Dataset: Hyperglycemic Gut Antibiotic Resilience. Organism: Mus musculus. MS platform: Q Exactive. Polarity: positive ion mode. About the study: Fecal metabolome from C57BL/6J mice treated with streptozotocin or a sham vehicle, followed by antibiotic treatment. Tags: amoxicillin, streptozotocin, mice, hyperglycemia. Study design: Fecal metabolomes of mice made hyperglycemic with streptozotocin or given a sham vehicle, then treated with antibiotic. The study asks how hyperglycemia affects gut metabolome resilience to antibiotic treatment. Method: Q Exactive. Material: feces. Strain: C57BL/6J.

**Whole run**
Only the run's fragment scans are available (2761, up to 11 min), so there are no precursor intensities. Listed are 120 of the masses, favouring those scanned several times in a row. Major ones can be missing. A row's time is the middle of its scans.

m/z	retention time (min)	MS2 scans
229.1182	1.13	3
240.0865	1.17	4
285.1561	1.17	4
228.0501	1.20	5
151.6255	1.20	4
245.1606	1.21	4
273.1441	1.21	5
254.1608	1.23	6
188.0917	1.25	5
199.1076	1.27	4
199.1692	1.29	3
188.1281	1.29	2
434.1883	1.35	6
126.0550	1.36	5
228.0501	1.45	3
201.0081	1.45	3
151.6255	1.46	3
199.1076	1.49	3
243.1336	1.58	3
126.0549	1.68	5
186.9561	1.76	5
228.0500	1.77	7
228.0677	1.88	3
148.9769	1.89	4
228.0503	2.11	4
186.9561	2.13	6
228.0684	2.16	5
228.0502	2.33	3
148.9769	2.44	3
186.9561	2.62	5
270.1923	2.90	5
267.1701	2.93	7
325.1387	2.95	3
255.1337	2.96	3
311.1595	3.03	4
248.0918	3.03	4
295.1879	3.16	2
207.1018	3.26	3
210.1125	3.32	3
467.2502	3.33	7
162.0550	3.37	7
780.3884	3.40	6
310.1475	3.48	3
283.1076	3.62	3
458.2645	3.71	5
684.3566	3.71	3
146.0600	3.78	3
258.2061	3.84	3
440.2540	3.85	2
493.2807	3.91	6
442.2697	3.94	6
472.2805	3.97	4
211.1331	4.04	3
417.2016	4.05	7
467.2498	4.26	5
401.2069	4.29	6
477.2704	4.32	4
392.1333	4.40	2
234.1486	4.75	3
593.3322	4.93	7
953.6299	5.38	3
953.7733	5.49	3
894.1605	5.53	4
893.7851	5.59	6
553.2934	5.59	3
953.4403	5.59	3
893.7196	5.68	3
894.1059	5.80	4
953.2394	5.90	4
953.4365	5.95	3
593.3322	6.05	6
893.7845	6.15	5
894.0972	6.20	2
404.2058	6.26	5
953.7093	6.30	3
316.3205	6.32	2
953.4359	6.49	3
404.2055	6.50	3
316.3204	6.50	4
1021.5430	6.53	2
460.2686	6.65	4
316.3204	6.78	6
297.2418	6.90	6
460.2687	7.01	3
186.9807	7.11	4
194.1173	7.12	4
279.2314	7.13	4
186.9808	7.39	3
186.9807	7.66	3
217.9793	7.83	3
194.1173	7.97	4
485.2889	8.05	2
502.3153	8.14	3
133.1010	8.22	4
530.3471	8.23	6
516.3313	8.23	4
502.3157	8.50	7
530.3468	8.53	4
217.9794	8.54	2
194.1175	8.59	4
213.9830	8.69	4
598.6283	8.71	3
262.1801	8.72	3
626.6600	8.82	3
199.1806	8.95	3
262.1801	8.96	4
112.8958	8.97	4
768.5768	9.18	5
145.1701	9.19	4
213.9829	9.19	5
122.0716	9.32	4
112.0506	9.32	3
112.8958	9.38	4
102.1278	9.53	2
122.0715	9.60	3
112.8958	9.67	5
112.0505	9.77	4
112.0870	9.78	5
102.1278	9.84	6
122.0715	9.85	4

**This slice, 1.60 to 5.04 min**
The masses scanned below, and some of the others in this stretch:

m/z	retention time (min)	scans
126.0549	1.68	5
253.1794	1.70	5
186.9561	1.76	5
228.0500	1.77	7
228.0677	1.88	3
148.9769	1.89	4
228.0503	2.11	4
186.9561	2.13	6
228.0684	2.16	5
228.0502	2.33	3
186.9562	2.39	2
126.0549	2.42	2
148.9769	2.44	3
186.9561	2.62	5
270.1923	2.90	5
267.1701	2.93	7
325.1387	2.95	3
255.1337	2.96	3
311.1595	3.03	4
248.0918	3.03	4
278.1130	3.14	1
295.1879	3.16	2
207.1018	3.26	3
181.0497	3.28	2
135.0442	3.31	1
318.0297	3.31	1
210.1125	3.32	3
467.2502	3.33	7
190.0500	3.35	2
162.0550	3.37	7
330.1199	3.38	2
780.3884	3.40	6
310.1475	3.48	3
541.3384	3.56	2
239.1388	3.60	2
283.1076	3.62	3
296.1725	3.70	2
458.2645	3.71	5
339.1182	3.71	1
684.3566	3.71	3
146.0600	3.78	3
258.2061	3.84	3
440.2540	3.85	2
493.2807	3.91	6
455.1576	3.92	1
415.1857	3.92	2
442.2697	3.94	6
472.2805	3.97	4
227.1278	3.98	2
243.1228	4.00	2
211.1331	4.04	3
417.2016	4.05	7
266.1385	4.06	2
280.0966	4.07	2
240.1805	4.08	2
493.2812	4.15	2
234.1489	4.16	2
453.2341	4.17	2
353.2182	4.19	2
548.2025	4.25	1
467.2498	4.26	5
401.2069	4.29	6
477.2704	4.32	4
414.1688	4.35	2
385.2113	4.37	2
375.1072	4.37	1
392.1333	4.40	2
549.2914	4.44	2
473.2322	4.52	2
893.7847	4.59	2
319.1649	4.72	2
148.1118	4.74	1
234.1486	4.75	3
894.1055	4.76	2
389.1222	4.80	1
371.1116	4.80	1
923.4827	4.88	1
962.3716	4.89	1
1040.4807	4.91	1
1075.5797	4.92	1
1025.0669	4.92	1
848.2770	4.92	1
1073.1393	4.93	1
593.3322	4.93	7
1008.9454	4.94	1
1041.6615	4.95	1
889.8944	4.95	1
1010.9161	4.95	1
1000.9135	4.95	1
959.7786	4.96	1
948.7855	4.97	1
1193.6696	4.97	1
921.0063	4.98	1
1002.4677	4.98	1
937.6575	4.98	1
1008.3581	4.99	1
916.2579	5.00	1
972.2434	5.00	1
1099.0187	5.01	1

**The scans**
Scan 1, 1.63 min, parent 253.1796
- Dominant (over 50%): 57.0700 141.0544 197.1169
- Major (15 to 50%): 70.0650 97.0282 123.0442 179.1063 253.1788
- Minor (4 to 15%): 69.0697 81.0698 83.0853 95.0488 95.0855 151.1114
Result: Best formula C15H24O3 as [M+H]+; not identified further.
Assigned peaks:
  253.1788 = precursor
  197.1169 = C11H17O3+ (C4H8 lost)
  179.1063 = C11H15O2+ (C4H10O lost)
  151.1114 = C10H15O+
  141.0544 = C7H9O3+
  123.0442 = C7H7O2+
  97.0282 = C5H5O2+
  95.0855 = C7H11+
  95.0488 = C6H7O+
  83.0853 = C6H11+
  81.0698 = C6H9+
  69.0697 = C5H9+
  57.0700 = C4H9+

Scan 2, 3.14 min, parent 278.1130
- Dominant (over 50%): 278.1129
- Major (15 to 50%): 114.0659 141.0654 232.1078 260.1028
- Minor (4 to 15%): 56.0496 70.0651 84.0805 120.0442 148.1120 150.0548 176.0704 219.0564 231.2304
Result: The ion is C13H16N3O4+. Estimated probability 1.00.
Assigned peaks:
  278.1129 = precursor
  260.1028 = C13H14N3O3+ (H2O lost)
  232.1078 = C12H14N3O2+ (CH2O2 lost)
  176.0704 = C10H10NO2+
  150.0548 = C8H8NO2+
  148.1120 = C10H14N+
  141.0654 = C6H9N2O2+
  120.0442 = C7H6NO+
  114.0659 = C4H8N3O+
  84.0805 = C5H10N+
  70.0651 = C4H8N+
  56.0496 = C3H6N+

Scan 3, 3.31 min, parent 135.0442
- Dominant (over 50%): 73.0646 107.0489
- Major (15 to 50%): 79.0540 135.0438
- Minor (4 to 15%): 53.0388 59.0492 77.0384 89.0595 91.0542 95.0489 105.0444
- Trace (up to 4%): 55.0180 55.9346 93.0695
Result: The ion is C8H7O2+. Estimated probability 1.00.
Assigned peaks:
  135.0438 = precursor
  107.0489 = C7H7O+ (CO lost)
  91.0542 = C7H7+ (CO2 lost)
  79.0540 = C6H7+ (C2O2 lost)
  77.0384 = C6H5+ (C2H2O2 lost)
  53.0388 = C4H5+ (C4H2O2 lost)

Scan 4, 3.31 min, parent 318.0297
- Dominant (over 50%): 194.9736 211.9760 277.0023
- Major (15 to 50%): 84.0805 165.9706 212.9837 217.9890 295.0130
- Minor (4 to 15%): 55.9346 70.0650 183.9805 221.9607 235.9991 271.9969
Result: The ion is best explained as C8H11ClF2N3O6+.
Assigned peaks:
  277.0023 = C6H8ClF2N2O6+ (C2H3N lost)
  194.9736 = C5HF2O6+
  84.0805 = C5H10N+
  70.0650 = C4H8N+

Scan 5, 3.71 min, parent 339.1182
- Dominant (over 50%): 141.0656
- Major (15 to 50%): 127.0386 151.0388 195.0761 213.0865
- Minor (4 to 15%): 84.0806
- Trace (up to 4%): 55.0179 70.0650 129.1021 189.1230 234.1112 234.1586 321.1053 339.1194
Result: Formula only (level 4): C15H18N2O7, [M+H]+.
Assigned peaks:
  339.1194 = precursor
  213.0865 = C9H13N2O4+
  195.0761 = C9H11N2O3+
  151.0388 = C8H7O3+
  141.0656 = C6H9N2O2+
  127.0386 = C6H7O3+
  84.0806 = C5H10N+

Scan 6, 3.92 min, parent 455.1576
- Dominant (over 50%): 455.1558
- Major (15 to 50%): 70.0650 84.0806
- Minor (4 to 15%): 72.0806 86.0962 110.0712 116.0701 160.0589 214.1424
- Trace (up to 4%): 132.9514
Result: Ion C22H28KN2O6+, likely [M+K]+ of C22H28N2O6; structure open. This ion alone may not settle the call. Estimated probability 0.92.
Assigned peaks:
  455.1558 = precursor
  214.1424 = C11H20NO3+
  116.0701 = C5H10NO2+
  86.0962 = C5H12N+
  84.0806 = C5H10N+
  72.0806 = C4H10N+
  70.0650 = C4H8N+

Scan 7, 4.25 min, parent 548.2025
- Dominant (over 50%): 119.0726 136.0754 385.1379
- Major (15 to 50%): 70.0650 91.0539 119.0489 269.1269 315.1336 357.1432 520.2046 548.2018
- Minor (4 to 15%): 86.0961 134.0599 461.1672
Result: Ion C29H30N3O8+, likely [M+H]+ of C29H29N3O8; structure open. Estimated probability 0.96. Likely class: Carboxylic acids and derivatives.
Ranked candidates for C29H29N3O8 [M+H]+:
  CC(=O)NC1Cc2cccc(c2)Oc2cc(ccc2O)CC(C(=O)O)NC(=O)C(Cc2ccc(O)cc2)NC1=O (26%)
  CC(=O)NC1Cc2ccc(cc2)Oc2cc(ccc2O)CC(C(=O)O)N=C(O)C(Cc2ccc(O)cc2)N=C1O (19%)
  CC(=O)NC1Cc2ccc(O)c(c2)Oc2ccc(cc2)CC(C(=O)O)NC(=O)C(Cc2ccc(O)cc2)NC1=O (in silico) (3%)
  something else (52%)
Assigned peaks:
  548.2018 = precursor
  520.2046 = C28H30N3O7+ (CO lost)
  385.1379 = C20H21N2O6+
  357.1432 = C19H21N2O5+
  315.1336 = C17H19N2O4+
  269.1269 = C16H17N2O2+
  136.0754 = C8H10NO+
  134.0599 = C8H8NO+
  119.0726 = C8H9N+•
  119.0489 = C8H7O+
  91.0539 = C7H7+
  86.0961 = C5H12N+
  70.0650 = C4H8N+

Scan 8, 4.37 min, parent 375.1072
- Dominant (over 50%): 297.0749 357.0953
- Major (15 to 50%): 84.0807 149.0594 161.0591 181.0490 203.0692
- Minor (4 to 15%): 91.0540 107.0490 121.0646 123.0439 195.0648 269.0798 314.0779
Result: Best formula C19H18O8 as [M+H]+; not identified further.
Assigned peaks:
  357.0953 = C19H17O7+ (H2O lost)
  314.0779 = C17H14O6+•
  297.0749 = C17H13O5+ (C2H6O3 lost)
  269.0798 = C16H13O4+
  203.0692 = C12H11O3+
  195.0648 = C10H11O4+
  181.0490 = C9H9O4+
  161.0591 = C10H9O2+
  149.0594 = C9H9O2+
  123.0439 = C7H7O2+
  121.0646 = C8H9O+
  107.0490 = C7H7O+
  91.0540 = C7H7+

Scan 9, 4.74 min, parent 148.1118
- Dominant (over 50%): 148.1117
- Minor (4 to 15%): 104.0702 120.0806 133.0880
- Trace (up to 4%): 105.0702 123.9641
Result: Ion C10H14N+, likely [M+H]+ of C10H13N; structure open. Estimated probability 0.94.
Ranked candidates for C10H13N [M+H]+:
  N-methyl-1,2,3,4-tetrahydroquinoline, CN1CCCc2ccccc21 (28%)
  Actinidine, Cc1cncc2c1CCC2C (10%)
  N-ethyl-2-methyl-6-methylidenecyclohexa-2,4-dien-1-imine, C=C1C=CC=C(C)C1=NCC (9%)
  something else (53%)
Assigned peaks:
  148.1117 = precursor
  120.0806 = C8H10N+ (C2H4 lost)
  105.0702 = C8H9+ (C2H5N lost)

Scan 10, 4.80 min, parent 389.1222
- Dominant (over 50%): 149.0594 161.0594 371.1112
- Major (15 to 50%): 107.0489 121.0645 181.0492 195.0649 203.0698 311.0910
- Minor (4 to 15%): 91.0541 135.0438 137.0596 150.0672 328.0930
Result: The ion is C20H21O8+. Estimated probability 0.97.
Assigned peaks:
  371.1112 = C20H19O7+ (H2O lost)
  311.0910 = C18H15O5+ (C2H6O3 lost)
  203.0698 = C12H11O3+
  195.0649 = C10H11O4+
  181.0492 = C9H9O4+
  161.0594 = C10H9O2+
  149.0594 = C9H9O2+
  137.0596 = C8H9O2+
  135.0438 = C8H7O2+
  121.0645 = C8H9O+
  107.0489 = C7H7O+
  91.0541 = C7H7+

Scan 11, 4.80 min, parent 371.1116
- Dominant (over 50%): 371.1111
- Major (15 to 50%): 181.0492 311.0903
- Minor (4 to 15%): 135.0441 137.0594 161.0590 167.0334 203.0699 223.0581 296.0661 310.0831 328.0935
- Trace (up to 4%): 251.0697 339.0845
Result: The ion is C20H19O7+. Estimated probability 0.99.
Assigned peaks:
  371.1111 = precursor
  339.0845 = C19H15O6+ (CH4O lost)
  328.0935 = C18H16O6+•
  311.0903 = C18H15O5+ (C2H4O2 lost)
  310.0831 = C18H14O5+•
  296.0661 = C17H12O5+•
  251.0697 = C16H11O3+
  203.0699 = C12H11O3+
  181.0492 = C9H9O4+
  167.0334 = C8H7O4+
  161.0590 = C10H9O2+
  137.0594 = C8H9O2+
  135.0441 = C8H7O2+

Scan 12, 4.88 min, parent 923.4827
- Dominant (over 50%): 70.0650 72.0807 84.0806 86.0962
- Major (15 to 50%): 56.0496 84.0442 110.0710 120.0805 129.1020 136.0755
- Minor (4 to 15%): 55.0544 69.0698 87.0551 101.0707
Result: Small ions: 136.0755 C8H10NO+, 129.1020 C6H13N2O+, 120.0805 C8H10N+, 110.0710 C5H8N3+, 101.0707 C4H9N2O+, 87.0551 C3H7N2O+, 86.0962 C5H12N+, 84.0806 C5H10N+, 84.0442 C4H6NO+, 72.0807 C4H10N+, 70.0650 C4H8N+, 69.0698 C5H9+, 56.0496 C3H6N+, 55.0544 C4H7+.

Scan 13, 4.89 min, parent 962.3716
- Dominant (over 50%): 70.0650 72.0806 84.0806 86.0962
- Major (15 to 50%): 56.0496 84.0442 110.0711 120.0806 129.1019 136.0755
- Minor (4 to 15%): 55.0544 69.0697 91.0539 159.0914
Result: Small ions: 159.0914 C10H11N2+, 136.0755 C8H10NO+, 129.1019 C6H13N2O+, 120.0806 C8H10N+, 110.0711 C5H8N3+, 91.0539 C7H7+, 86.0962 C5H12N+, 84.0806 C5H10N+, 84.0442 C4H6NO+, 72.0806 C4H10N+, 70.0650 C4H8N+, 69.0697 C5H9+, 56.0496 C3H6N+, 55.0544 C4H7+.

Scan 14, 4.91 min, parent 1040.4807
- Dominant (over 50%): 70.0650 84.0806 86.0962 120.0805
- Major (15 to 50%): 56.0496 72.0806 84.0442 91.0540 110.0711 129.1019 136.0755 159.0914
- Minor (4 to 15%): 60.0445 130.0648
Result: Small ions: 159.0914 C10H11N2+, 136.0755 C8H10NO+, 130.0648 C9H8N+, 129.1019 C6H13N2O+, 120.0805 C8H10N+, 110.0711 C5H8N3+, 91.0540 C7H7+, 86.0962 C5H12N+, 84.0806 C5H10N+, 84.0442 C4H6NO+, 72.0806 C4H10N+, 70.0650 C4H8N+, 60.0445 C2H6NO+, 56.0496 C3H6N+.

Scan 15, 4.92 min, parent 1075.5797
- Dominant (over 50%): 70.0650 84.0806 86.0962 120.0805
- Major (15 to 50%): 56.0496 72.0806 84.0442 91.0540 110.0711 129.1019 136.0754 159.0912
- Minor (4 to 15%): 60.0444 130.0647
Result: Small ions: 159.0912 C10H11N2+, 136.0754 C8H10NO+, 130.0647 C9H8N+, 129.1019 C6H13N2O+, 120.0805 C8H10N+, 110.0711 C5H8N3+, 91.0540 C7H7+, 86.0962 C5H12N+, 84.0806 C5H10N+, 84.0442 C4H6NO+, 72.0806 C4H10N+, 70.0650 C4H8N+, 60.0444 C2H6NO+, 56.0496 C3H6N+.

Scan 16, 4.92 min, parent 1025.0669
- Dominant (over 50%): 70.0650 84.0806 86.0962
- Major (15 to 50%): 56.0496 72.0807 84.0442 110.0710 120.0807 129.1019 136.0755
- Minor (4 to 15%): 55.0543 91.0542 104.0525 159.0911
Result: Small ions: 159.0911 C10H11N2+, 136.0755 C8H10NO+, 129.1019 C6H13N2O+, 120.0807 C8H10N+, 110.0710 C5H8N3+, 91.0542 C7H7+, 86.0962 C5H12N+, 84.0806 C5H10N+, 84.0442 C4H6NO+, 72.0807 C4H10N+, 70.0650 C4H8N+, 56.0496 C3H6N+, 55.0543 C4H7+.

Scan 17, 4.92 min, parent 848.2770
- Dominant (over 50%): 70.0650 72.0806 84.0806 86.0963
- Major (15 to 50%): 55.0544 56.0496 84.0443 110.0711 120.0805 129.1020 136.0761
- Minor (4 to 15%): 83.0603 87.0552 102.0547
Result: Small ions: 136.0761 C8H10NO+, 129.1020 C6H13N2O+, 120.0805 C8H10N+, 110.0711 C5H8N3+, 102.0547 C4H8NO2+, 87.0552 C3H7N2O+, 86.0963 C5H12N+, 84.0806 C5H10N+, 84.0443 C4H6NO+, 83.0603 C4H7N2+, 72.0806 C4H10N+, 70.0650 C4H8N+, 56.0496 C3H6N+, 55.0544 C4H7+.

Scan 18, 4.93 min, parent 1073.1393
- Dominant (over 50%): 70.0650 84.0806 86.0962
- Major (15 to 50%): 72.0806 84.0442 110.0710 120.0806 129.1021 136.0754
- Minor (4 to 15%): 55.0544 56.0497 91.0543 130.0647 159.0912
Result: Small ions: 159.0912 C10H11N2+, 136.0754 C8H10NO+, 130.0647 C9H8N+, 129.1021 C6H13N2O+, 120.0806 C8H10N+, 110.0710 C5H8N3+, 91.0543 C7H7+, 86.0962 C5H12N+, 84.0806 C5H10N+, 84.0442 C4H6NO+, 72.0806 C4H10N+, 70.0650 C4H8N+, 56.0497 C3H6N+, 55.0544 C4H7+.

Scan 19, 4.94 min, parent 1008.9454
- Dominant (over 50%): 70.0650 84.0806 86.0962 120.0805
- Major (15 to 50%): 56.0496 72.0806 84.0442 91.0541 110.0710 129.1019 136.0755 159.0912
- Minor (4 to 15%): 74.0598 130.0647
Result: Small ions: 159.0912 C10H11N2+, 136.0755 C8H10NO+, 130.0647 C9H8N+, 129.1019 C6H13N2O+, 120.0805 C8H10N+, 110.0710 C5H8N3+, 91.0541 C7H7+, 86.0962 C5H12N+, 84.0806 C5H10N+, 84.0442 C4H6NO+, 74.0598 C3H8NO+, 72.0806 C4H10N+, 70.0650 C4H8N+, 56.0496 C3H6N+.

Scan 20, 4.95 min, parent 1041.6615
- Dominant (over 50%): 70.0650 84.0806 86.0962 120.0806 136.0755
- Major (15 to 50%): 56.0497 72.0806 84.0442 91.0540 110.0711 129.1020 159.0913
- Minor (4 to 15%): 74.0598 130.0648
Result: Small ions: 159.0913 C10H11N2+, 136.0755 C8H10NO+, 130.0648 C9H8N+, 129.1020 C6H13N2O+, 120.0806 C8H10N+, 110.0711 C5H8N3+, 91.0540 C7H7+, 86.0962 C5H12N+, 84.0806 C5H10N+, 84.0442 C4H6NO+, 74.0598 C3H8NO+, 72.0806 C4H10N+, 70.0650 C4H8N+, 56.0497 C3H6N+.

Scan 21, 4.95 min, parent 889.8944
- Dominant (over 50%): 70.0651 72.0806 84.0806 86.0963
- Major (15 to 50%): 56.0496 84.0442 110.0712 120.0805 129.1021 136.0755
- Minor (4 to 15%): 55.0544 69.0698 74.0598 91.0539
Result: Small ions: 136.0755 C8H10NO+, 129.1021 C6H13N2O+, 120.0805 C8H10N+, 110.0712 C5H8N3+, 91.0539 C7H7+, 86.0963 C5H12N+, 84.0806 C5H10N+, 84.0442 C4H6NO+, 74.0598 C3H8NO+, 72.0806 C4H10N+, 70.0651 C4H8N+, 69.0698 C5H9+, 56.0496 C3H6N+, 55.0544 C4H7+.

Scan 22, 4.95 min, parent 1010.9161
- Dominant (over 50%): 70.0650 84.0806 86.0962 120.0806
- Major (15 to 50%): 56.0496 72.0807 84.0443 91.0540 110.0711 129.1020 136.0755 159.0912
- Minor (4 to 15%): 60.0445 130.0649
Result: Small ions: 159.0912 C10H11N2+, 136.0755 C8H10NO+, 130.0649 C9H8N+, 129.1020 C6H13N2O+, 120.0806 C8H10N+, 110.0711 C5H8N3+, 91.0540 C7H7+, 86.0962 C5H12N+, 84.0806 C5H10N+, 84.0443 C4H6NO+, 72.0807 C4H10N+, 70.0650 C4H8N+, 60.0445 C2H6NO+, 56.0496 C3H6N+.

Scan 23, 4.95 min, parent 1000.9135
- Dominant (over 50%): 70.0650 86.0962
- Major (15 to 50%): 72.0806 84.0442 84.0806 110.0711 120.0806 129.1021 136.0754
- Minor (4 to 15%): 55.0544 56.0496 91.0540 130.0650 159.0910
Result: Small ions: 159.0910 C10H11N2+, 136.0754 C8H10NO+, 130.0650 C9H8N+, 129.1021 C6H13N2O+, 120.0806 C8H10N+, 110.0711 C5H8N3+, 91.0540 C7H7+, 86.0962 C5H12N+, 84.0806 C5H10N+, 84.0442 C4H6NO+, 72.0806 C4H10N+, 70.0650 C4H8N+, 56.0496 C3H6N+, 55.0544 C4H7+.

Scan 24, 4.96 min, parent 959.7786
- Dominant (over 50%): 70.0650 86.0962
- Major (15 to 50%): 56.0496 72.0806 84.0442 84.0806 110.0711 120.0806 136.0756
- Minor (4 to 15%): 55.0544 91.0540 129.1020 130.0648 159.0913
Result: Small ions: 159.0913 C10H11N2+, 136.0756 C8H10NO+, 130.0648 C9H8N+, 129.1020 C6H13N2O+, 120.0806 C8H10N+, 110.0711 C5H8N3+, 91.0540 C7H7+, 86.0962 C5H12N+, 84.0806 C5H10N+, 84.0442 C4H6NO+, 72.0806 C4H10N+, 70.0650 C4H8N+, 56.0496 C3H6N+, 55.0544 C4H7+.

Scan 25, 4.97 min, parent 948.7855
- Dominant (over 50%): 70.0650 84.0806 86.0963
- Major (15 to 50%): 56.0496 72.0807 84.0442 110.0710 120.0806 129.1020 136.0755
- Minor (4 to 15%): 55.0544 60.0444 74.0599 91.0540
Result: Small ions: 136.0755 C8H10NO+, 129.1020 C6H13N2O+, 120.0806 C8H10N+, 110.0710 C5H8N3+, 91.0540 C7H7+, 86.0963 C5H12N+, 84.0806 C5H10N+, 84.0442 C4H6NO+, 74.0599 C3H8NO+, 72.0807 C4H10N+, 70.0650 C4H8N+, 60.0444 C2H6NO+, 56.0496 C3H6N+, 55.0544 C4H7+.

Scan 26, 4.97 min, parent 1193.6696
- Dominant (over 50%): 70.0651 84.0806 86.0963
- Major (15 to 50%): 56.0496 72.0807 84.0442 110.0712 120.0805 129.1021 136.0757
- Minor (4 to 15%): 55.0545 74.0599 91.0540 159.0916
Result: Small ions: 159.0916 C10H11N2+, 136.0757 C8H10NO+, 129.1021 C6H13N2O+, 120.0805 C8H10N+, 91.0540 C7H7+, 86.0963 C5H12N+, 84.0806 C5H10N+, 84.0442 C4H6NO+, 74.0599 C3H8NO+, 72.0807 C4H10N+, 70.0651 C4H8N+, 56.0496 C3H6N+, 55.0545 C4H7+.

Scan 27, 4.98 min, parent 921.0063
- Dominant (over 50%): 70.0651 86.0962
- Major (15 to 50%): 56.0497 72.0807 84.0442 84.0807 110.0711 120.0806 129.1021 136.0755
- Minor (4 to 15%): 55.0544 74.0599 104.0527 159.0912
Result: Small ions: 159.0912 C10H11N2+, 136.0755 C8H10NO+, 129.1021 C6H13N2O+, 120.0806 C8H10N+, 110.0711 C5H8N3+, 86.0962 C5H12N+, 84.0807 C5H10N+, 84.0442 C4H6NO+, 74.0599 C3H8NO+, 72.0807 C4H10N+, 70.0651 C4H8N+, 56.0497 C3H6N+, 55.0544 C4H7+.

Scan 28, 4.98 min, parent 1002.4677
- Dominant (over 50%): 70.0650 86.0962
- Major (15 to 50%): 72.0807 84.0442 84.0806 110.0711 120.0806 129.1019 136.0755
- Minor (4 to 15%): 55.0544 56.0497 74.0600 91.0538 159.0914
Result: Small ions: 159.0914 C10H11N2+, 136.0755 C8H10NO+, 129.1019 C6H13N2O+, 120.0806 C8H10N+, 110.0711 C5H8N3+, 91.0538 C7H7+, 86.0962 C5H12N+, 84.0806 C5H10N+, 84.0442 C4H6NO+, 74.0600 C3H8NO+, 72.0807 C4H10N+, 70.0650 C4H8N+, 56.0497 C3H6N+, 55.0544 C4H7+.

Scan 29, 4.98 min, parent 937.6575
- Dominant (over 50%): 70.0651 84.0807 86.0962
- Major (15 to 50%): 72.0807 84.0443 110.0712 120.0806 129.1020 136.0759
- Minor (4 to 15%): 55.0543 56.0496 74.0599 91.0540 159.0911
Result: Small ions: 159.0911 C10H11N2+, 136.0759 C8H10NO+, 129.1020 C6H13N2O+, 120.0806 C8H10N+, 91.0540 C7H7+, 86.0962 C5H12N+, 84.0807 C5H10N+, 84.0443 C4H6NO+, 74.0599 C3H8NO+, 72.0807 C4H10N+, 70.0651 C4H8N+, 56.0496 C3H6N+, 55.0543 C4H7+.

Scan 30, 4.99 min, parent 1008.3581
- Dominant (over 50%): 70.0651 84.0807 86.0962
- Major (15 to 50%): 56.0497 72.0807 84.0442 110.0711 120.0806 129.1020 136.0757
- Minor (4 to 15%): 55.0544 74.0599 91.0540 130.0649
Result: Small ions: 136.0757 C8H10NO+, 130.0649 C9H8N+, 129.1020 C6H13N2O+, 120.0806 C8H10N+, 110.0711 C5H8N3+, 91.0540 C7H7+, 86.0962 C5H12N+, 84.0807 C5H10N+, 84.0442 C4H6NO+, 74.0599 C3H8NO+, 72.0807 C4H10N+, 70.0651 C4H8N+, 56.0497 C3H6N+, 55.0544 C4H7+.

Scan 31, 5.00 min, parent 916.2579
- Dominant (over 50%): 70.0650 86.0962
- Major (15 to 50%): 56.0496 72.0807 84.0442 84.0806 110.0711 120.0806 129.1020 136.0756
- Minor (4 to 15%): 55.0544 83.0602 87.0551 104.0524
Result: Small ions: 136.0756 C8H10NO+, 129.1020 C6H13N2O+, 120.0806 C8H10N+, 110.0711 C5H8N3+, 87.0551 C3H7N2O+, 86.0962 C5H12N+, 84.0806 C5H10N+, 84.0442 C4H6NO+, 83.0602 C4H7N2+, 72.0807 C4H10N+, 70.0650 C4H8N+, 56.0496 C3H6N+, 55.0544 C4H7+.

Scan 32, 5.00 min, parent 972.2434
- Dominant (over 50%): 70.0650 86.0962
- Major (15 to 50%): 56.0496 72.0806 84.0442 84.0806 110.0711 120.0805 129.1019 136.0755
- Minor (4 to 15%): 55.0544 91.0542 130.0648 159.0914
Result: Small ions: 159.0914 C10H11N2+, 136.0755 C8H10NO+, 130.0648 C9H8N+, 129.1019 C6H13N2O+, 120.0805 C8H10N+, 110.0711 C5H8N3+, 91.0542 C7H7+, 86.0962 C5H12N+, 84.0806 C5H10N+, 84.0442 C4H6NO+, 72.0806 C4H10N+, 70.0650 C4H8N+, 56.0496 C3H6N+, 55.0544 C4H7+.

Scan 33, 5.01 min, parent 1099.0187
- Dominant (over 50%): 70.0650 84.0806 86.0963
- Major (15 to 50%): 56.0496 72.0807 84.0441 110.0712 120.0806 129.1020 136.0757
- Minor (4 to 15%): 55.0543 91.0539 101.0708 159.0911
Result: Small ions: 159.0911 C10H11N2+, 136.0757 C8H10NO+, 129.1020 C6H13N2O+, 120.0806 C8H10N+, 101.0708 C4H9N2O+, 91.0539 C7H7+, 86.0963 C5H12N+, 84.0806 C5H10N+, 84.0441 C4H6NO+, 72.0807 C4H10N+, 70.0650 C4H8N+, 56.0496 C3H6N+, 55.0543 C4H7+.

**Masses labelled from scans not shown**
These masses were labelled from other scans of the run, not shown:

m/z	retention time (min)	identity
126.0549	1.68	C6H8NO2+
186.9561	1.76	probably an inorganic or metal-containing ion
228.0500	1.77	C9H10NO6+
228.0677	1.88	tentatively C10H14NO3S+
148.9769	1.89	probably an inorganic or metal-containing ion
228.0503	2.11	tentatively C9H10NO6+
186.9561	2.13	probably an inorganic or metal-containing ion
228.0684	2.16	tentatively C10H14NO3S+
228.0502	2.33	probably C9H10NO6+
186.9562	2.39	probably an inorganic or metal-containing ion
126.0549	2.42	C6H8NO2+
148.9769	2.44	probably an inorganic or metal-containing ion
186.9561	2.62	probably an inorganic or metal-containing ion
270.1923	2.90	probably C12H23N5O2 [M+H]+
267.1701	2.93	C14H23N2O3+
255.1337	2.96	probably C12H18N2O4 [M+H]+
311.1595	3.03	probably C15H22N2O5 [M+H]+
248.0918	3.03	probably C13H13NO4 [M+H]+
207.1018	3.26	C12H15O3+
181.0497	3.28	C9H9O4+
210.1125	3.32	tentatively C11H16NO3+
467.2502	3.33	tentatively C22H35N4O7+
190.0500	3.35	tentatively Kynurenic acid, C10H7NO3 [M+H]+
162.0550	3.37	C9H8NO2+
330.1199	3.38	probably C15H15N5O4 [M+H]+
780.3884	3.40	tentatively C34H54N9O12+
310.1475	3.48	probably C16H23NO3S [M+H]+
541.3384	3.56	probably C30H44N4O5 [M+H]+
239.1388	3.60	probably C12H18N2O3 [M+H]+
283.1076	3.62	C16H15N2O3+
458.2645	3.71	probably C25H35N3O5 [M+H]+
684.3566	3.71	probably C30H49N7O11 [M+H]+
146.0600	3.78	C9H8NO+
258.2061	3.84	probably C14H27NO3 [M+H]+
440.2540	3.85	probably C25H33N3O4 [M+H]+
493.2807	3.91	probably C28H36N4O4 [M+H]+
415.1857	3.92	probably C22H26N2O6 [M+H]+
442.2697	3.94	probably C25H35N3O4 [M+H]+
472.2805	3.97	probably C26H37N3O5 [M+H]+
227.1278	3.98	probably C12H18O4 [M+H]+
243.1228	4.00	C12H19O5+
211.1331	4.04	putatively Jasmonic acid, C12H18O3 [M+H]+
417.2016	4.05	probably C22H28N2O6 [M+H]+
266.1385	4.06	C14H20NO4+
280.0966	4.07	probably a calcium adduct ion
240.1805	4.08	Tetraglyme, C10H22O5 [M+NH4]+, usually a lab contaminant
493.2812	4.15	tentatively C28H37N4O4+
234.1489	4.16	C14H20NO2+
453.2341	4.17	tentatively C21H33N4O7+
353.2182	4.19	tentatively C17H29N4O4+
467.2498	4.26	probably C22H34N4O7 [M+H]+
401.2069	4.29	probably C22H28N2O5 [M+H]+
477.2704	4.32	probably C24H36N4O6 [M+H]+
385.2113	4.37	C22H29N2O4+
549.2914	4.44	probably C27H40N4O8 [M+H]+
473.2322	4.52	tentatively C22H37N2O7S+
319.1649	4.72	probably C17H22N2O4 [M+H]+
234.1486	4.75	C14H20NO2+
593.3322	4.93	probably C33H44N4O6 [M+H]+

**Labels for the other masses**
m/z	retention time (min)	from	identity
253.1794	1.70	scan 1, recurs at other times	probably C15H24O3 [M+H]+ (perhaps background, or a peak's tail)
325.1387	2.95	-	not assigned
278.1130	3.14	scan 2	C13H16N3O4+
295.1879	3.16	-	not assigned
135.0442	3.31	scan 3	C8H7O2+
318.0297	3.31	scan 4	C8H11ClF2N3O6+
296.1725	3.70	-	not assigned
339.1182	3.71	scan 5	probably C15H18N2O7 [M+H]+
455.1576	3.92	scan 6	probably C22H28N2O6 [M+K]+
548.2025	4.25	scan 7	probably C29H29N3O8 [M+H]+
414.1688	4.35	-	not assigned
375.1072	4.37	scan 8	probably C19H18O8 [M+H]+
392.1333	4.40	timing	probably [M+NH4]+ of the molecule that gives 375.1072 (C19H18O8)
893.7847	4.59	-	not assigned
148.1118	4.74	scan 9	probably C10H13N [M+H]+
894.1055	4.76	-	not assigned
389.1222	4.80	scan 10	C20H21O8+
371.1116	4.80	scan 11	C20H19O7+
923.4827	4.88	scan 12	not assigned
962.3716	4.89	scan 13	not assigned
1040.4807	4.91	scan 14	not assigned
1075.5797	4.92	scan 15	not assigned
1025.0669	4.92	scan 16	not assigned
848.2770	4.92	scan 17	not assigned
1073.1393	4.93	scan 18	not assigned
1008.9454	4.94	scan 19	not assigned
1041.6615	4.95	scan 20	not assigned
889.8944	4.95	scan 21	not assigned
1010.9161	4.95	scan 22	not assigned
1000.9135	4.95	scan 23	not assigned
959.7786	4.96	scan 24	not assigned
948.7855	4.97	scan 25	not assigned
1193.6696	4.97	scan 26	not assigned
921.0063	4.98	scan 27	not assigned
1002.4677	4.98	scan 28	not assigned
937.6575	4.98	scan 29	not assigned
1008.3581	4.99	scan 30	not assigned
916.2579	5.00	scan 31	not assigned
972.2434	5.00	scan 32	not assigned
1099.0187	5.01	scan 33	not assigned

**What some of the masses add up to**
- At 4.37 min, 2 masses probably come from one molecule, C19H18O8: 375.1072 [M+H]+ and 392.1333 [M+NH4]+.